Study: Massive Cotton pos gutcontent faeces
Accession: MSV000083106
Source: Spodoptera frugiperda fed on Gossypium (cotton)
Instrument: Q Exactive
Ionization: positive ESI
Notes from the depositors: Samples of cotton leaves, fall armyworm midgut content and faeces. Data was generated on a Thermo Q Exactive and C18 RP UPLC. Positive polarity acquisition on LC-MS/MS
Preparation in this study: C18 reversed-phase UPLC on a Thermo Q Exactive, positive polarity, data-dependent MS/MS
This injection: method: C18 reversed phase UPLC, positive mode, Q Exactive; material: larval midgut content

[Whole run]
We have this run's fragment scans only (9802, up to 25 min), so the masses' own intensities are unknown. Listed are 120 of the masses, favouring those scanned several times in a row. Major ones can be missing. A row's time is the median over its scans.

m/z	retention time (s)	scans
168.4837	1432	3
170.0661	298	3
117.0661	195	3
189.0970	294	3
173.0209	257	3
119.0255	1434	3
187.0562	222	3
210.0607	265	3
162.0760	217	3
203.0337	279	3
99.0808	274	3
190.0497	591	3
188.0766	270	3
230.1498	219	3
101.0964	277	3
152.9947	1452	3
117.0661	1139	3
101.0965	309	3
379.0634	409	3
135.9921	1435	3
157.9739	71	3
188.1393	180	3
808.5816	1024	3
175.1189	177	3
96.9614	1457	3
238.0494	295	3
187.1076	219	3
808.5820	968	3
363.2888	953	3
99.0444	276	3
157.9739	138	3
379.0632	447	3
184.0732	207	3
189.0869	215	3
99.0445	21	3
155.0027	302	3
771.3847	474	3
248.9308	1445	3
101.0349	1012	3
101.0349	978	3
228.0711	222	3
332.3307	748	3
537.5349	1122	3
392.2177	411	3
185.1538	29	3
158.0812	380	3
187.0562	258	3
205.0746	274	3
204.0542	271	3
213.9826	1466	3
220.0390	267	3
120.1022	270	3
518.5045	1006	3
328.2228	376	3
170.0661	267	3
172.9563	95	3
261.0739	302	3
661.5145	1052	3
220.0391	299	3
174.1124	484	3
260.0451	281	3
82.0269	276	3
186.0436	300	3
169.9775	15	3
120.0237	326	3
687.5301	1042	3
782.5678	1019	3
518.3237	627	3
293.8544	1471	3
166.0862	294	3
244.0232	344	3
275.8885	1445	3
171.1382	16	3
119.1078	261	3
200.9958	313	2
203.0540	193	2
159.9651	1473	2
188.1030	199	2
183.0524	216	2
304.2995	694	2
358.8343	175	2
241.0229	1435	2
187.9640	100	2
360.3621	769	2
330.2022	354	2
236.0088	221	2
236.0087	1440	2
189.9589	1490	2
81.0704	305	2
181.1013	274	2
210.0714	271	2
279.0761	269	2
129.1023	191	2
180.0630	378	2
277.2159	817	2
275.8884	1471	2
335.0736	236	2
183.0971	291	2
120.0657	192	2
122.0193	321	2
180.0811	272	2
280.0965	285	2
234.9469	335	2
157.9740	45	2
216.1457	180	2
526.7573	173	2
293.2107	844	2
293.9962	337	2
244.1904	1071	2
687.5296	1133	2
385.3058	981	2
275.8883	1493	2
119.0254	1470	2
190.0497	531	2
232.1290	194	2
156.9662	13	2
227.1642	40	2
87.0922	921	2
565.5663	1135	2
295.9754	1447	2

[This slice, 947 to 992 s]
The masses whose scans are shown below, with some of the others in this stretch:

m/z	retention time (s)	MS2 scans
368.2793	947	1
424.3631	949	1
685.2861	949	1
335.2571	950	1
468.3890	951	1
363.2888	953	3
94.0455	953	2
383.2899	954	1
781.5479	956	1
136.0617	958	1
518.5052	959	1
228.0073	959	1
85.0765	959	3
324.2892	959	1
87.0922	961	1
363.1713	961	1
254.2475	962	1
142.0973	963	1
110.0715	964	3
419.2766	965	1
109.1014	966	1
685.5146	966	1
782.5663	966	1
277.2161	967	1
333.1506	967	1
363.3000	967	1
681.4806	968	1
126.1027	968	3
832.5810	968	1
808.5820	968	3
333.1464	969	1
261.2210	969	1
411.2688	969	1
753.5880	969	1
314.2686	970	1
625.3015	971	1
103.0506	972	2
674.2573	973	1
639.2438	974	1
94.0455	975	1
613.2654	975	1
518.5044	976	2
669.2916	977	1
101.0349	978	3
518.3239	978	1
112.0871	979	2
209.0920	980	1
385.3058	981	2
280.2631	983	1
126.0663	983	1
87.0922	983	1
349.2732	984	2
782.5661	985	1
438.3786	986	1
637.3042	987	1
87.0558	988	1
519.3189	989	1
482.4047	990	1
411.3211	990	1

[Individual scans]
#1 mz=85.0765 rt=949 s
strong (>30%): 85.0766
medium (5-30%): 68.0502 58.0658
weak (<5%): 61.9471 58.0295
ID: Precursor loses NH3 to 68.0502, HCN to 58.0658. Ion C4H9N2+, likely [M+H]+ of C4H8N2; structure open. (p = 0.84)

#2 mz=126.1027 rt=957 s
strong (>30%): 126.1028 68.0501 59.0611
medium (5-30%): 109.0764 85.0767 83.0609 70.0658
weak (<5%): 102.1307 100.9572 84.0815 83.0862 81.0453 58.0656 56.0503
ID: Fragments: 109.0764 C6H9N2+, 85.0767 C4H9N2+, 83.0609 C4H7N2+, 70.0658 C4H8N+, 68.0501 C4H6N+, 59.0611 C2H7N2+. The ion is C6H12N3+. (p = 1.00)

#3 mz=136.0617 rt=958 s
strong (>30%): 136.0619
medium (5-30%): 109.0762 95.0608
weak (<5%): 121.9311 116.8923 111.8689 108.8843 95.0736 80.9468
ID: Ion formula probably C5H6N5+.

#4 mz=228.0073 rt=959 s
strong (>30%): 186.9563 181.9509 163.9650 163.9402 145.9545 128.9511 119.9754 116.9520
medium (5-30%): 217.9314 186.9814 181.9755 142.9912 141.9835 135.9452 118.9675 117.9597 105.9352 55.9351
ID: Reads as inorganic or metal-containing ion. (p = 0.80)

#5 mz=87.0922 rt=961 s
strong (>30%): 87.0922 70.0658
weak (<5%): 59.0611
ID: Precursor loses NH3 to 70.0658. Fragments: 70.0658 C4H8N+, 59.0611 C2H7N2+. Ion C4H11N2+, likely [M+H]+ of C4H10N2; structure open. (p = 0.87)

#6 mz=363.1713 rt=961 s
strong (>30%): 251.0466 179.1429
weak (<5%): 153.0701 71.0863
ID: [M+H]+ of C20H27O4P; best candidate, uncertain: 2-Ethylhexyl diphenyl phosphate, CCCCC(CC)COP(=O)(Oc1ccccc1)Oc1ccccc1. (p = 0.64).
Ranked candidates for C20H27O4P [M+H]+: 2-Ethylhexyl diphenyl phosphate, CCCCC(CC)COP(=O)(Oc1ccccc1)Oc1ccccc1, p=0.64; octyl diphenyl phosphate, CCCCCCCCOP(=O)(Oc1ccccc1)Oc1ccccc1, p=0.04; 4,5-dimethylhexyl diphenyl phosphate, CC(C)C(C)CCCOP(=O)(Oc1ccccc1)Oc1ccccc1, p=0.04; something else, p=0.28

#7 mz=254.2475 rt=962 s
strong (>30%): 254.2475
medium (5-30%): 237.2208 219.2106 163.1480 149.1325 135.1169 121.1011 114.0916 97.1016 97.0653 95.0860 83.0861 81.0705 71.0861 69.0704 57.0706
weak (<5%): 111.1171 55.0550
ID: Precursor loses NH3 to 237.2208, H2O + NH3 to 219.2106. Ion C16H32NO+, likely [M+H]+ of C16H31NO; structure open. (p = 0.78)

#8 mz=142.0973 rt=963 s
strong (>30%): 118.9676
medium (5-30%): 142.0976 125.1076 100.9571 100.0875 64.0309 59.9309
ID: Precursor loses C2H2O to 100.0875. The ion is C6H12N3O+. Another ion of the same compound would help confirm this. Much of the strong signal is not assigned to this ion.

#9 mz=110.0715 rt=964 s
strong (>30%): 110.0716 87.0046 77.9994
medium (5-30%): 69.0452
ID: The ion is C5H8N3+. This scan alone may not settle the call. Much of the strong signal is not assigned to this ion.

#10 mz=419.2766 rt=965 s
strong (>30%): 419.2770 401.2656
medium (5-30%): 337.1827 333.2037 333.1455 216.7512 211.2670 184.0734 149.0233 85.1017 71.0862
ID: Fragments with one fitting formula: 149.0233 C8H5O3+, 85.1017 C6H13+, 71.0862 C5H11+. Commonly read as 149.0233 (phthalate), though other structures fit.

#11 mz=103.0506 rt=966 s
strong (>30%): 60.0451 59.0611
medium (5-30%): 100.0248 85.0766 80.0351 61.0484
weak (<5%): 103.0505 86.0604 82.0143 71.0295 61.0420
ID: Precursor loses HNCO to 60.0451, CO2 to 59.0611. Ion C3H7N2O2+, likely [M+H]+ of C3H6N2O2; structure open. (p = 0.84).
Ranked candidates for C3H6N2O2 [M+H]+: Cycloserine, NC1CONC1=O, p=0.35; 3-Amino-2-oxazolidone, NN1CCOC1=O, p=0.05; something else, p=0.60

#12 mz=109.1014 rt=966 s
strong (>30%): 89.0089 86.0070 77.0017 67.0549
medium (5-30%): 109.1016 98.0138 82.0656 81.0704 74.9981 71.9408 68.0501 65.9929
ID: Precursor loses C3H6 to 67.0549. The ion is C8H13+. Possibly formed in the source. Much of the strong signal is not assigned to this ion.

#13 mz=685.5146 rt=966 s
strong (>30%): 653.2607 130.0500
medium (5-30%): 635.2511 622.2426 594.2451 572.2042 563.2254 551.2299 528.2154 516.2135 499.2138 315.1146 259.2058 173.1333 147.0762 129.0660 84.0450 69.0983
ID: Ion formula probably C41H69N2O6+. Much of the strong signal is not assigned to this ion.

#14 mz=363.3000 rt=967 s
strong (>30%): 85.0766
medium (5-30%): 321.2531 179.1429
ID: Formula candidates: C22H39N2O2+, score 0.78. Top candidate: [M+H]+ of C22H38N2O2. Assuming C22H39N2O2+: assigned product ions: 179.1429 C12H19O+, 85.0766 C4H9N2+.

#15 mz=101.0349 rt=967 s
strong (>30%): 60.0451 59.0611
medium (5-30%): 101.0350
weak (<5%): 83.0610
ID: No confident match or formula.

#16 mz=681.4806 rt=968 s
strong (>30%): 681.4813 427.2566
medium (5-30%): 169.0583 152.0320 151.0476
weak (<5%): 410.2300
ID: Formula candidates: C39H66N2NaO6+, score 0.18.

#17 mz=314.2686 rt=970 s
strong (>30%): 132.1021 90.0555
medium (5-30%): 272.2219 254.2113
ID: Fragments: 132.1021 C6H14NO2+, 90.0555 C3H8NO2+. Ion C18H36NO3+, likely [M+H]+ of C18H35NO3; structure open. (p = 0.96)

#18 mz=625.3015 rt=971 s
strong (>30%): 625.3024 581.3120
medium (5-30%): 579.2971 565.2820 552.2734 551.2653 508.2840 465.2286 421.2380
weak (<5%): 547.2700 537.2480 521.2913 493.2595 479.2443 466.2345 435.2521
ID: The ion is C36H41N4O6+. (p = 0.96). Likely class: Tetrapyrroles and derivatives.
Ranked candidates for C36H40N4O6 [M+H]+: C=Cc1c(C)c2cc3nc(c(CC(=O)OC)c4nc(cc5[nH]c(cc1[nH]2)c(C)c5CC)C(C)=C4C(=O)O)C(CCC(=O)OC)C3C, p=0.40; C=Cc1c2[nH]c(c1C)C=c1[nH]c(c(C)c1CC(=O)O)=Cc1[nH]c(c(CCC(=O)OC)c1C)C=c1[nH]c(c(C)c1CCC(=O)OC)=C2 (in silico), p=0.03; something else, p=0.57

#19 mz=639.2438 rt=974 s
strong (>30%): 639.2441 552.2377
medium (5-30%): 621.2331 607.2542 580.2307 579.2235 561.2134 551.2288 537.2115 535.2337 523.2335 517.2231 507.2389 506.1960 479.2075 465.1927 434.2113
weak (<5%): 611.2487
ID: Fragment formulas: 561.2134 C33H29N4O5+, 517.2231 C31H33O7+. Ion C35H35N4O8+, likely [M+H]+ of C35H34N4O8; structure open. (p = 0.92) Likely class: Tetrapyrroles and derivatives.

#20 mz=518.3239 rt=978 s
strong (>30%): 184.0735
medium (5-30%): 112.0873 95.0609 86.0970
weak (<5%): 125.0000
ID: Ion formula probably C26H49NO7P+. The call may need more than this one scan. (p = 0.50)

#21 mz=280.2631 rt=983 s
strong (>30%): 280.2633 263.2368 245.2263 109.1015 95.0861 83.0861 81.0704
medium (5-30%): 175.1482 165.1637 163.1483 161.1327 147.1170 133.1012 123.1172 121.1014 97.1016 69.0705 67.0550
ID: Precursor loses NH3 to 263.2368, H2O + NH3 to 245.2263. A weak lead: FA 18:1;O amide, C18H35NO2, [M+H-H2O]+. (p = 0.56)

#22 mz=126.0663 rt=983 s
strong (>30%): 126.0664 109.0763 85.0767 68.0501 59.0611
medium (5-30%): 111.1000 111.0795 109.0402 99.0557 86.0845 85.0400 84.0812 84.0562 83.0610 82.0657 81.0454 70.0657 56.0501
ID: Precursor loses HCN to 99.0557, C2H2O to 84.0562, HNCO to 83.0610. Ion C5H8N3O+, likely [M+H]+ of C5H7N3O; structure open. (p = 0.78)

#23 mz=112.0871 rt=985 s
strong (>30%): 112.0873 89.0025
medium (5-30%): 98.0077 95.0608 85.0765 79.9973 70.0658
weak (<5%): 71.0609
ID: Precursor loses HCN to 85.0765. Ion C5H10N3+, likely [M+H]+ of C5H9N3; structure open.

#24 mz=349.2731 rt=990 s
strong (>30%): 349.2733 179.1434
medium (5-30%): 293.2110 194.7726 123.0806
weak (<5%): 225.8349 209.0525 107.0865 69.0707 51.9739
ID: Precursor loses C4H8 to 293.2110. Ion C22H37O3+, likely [M+H]+ of C22H36O3; structure open. (p = 0.77).
Ranked candidates for C22H36O3 [M+H]+: 12,15-Epoxy-13,14-dimethyleicosa-10,12,14-trienoic acid, CCCCCc1oc(C=CCCCCCCCCC(=O)O)c(C)c1C, p=0.19; something else, p=0.81

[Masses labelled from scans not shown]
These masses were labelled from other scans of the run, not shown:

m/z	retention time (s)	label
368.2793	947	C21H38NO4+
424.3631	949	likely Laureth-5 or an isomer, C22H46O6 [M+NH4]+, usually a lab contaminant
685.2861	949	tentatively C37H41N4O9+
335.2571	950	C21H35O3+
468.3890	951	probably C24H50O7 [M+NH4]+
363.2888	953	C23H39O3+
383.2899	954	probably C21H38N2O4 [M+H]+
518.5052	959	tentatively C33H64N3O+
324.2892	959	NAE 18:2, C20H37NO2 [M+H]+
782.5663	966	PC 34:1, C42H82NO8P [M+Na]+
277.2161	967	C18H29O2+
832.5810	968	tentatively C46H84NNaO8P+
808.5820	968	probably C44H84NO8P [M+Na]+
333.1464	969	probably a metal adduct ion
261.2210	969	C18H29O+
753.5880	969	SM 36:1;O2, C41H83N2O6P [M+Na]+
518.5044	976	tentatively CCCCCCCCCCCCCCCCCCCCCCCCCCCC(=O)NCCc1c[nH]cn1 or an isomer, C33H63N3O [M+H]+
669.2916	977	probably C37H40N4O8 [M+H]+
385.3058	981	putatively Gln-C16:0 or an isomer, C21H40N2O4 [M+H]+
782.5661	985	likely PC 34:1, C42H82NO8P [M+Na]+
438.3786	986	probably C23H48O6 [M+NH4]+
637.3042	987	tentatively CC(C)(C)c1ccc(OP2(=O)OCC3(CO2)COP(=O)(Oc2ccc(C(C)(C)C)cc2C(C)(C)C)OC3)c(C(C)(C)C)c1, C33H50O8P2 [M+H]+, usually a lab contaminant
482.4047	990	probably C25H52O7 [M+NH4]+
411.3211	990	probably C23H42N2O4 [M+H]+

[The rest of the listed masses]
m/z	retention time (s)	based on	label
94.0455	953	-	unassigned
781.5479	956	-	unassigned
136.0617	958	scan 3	tentatively C5H6N5+
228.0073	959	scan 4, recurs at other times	probably an inorganic or metal-containing ion (perhaps background, or a peak's tail)
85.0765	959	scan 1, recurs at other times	probably C4H8N2 [M+H]+ (perhaps background, or a peak's tail)
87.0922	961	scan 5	probably C4H10N2 [M+H]+
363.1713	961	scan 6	tentatively 2-Ethylhexyl diphenyl phosphate, C20H27O4P [M+H]+, usually a lab contaminant
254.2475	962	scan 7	probably C16H31NO [M+H]+
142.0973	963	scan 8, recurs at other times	probably C6H12N3O+ (the spectrum may be mixed) (perhaps background, or a peak's tail)
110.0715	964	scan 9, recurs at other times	probably C5H8N3+ (the spectrum may be mixed) (perhaps background, or a peak's tail)
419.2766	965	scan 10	unassigned
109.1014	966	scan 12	probably C8H13+ (the spectrum may be mixed)
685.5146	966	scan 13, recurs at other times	tentatively C41H69N2O6+ (the spectrum may be mixed) (perhaps background, or a peak's tail)
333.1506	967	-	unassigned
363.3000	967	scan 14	unassigned
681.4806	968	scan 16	unassigned
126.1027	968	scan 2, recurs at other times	C6H12N3+ (perhaps background, or a peak's tail)
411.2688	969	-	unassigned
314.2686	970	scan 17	probably C18H35NO3 [M+H]+
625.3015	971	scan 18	C36H41N4O6+
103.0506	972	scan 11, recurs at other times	probably C3H6N2O2 [M+H]+ (perhaps background, or a peak's tail)
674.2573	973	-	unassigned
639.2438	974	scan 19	probably C35H34N4O8 [M+H]+
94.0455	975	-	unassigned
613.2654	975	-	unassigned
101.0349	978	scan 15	unassigned
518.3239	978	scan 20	tentatively C26H49NO7P+
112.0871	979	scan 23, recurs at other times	probably C5H9N3 [M+H]+ (perhaps background, or a peak's tail)
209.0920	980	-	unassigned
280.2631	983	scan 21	tentatively FA 18:1;O amide, C18H35NO2 [M+H-H2O]+, usually a lab contaminant
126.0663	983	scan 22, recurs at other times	probably C5H7N3O [M+H]+ (perhaps background, or a peak's tail)
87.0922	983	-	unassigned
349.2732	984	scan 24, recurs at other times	probably C22H36O3 [M+H]+ (perhaps background, or a peak's tail)
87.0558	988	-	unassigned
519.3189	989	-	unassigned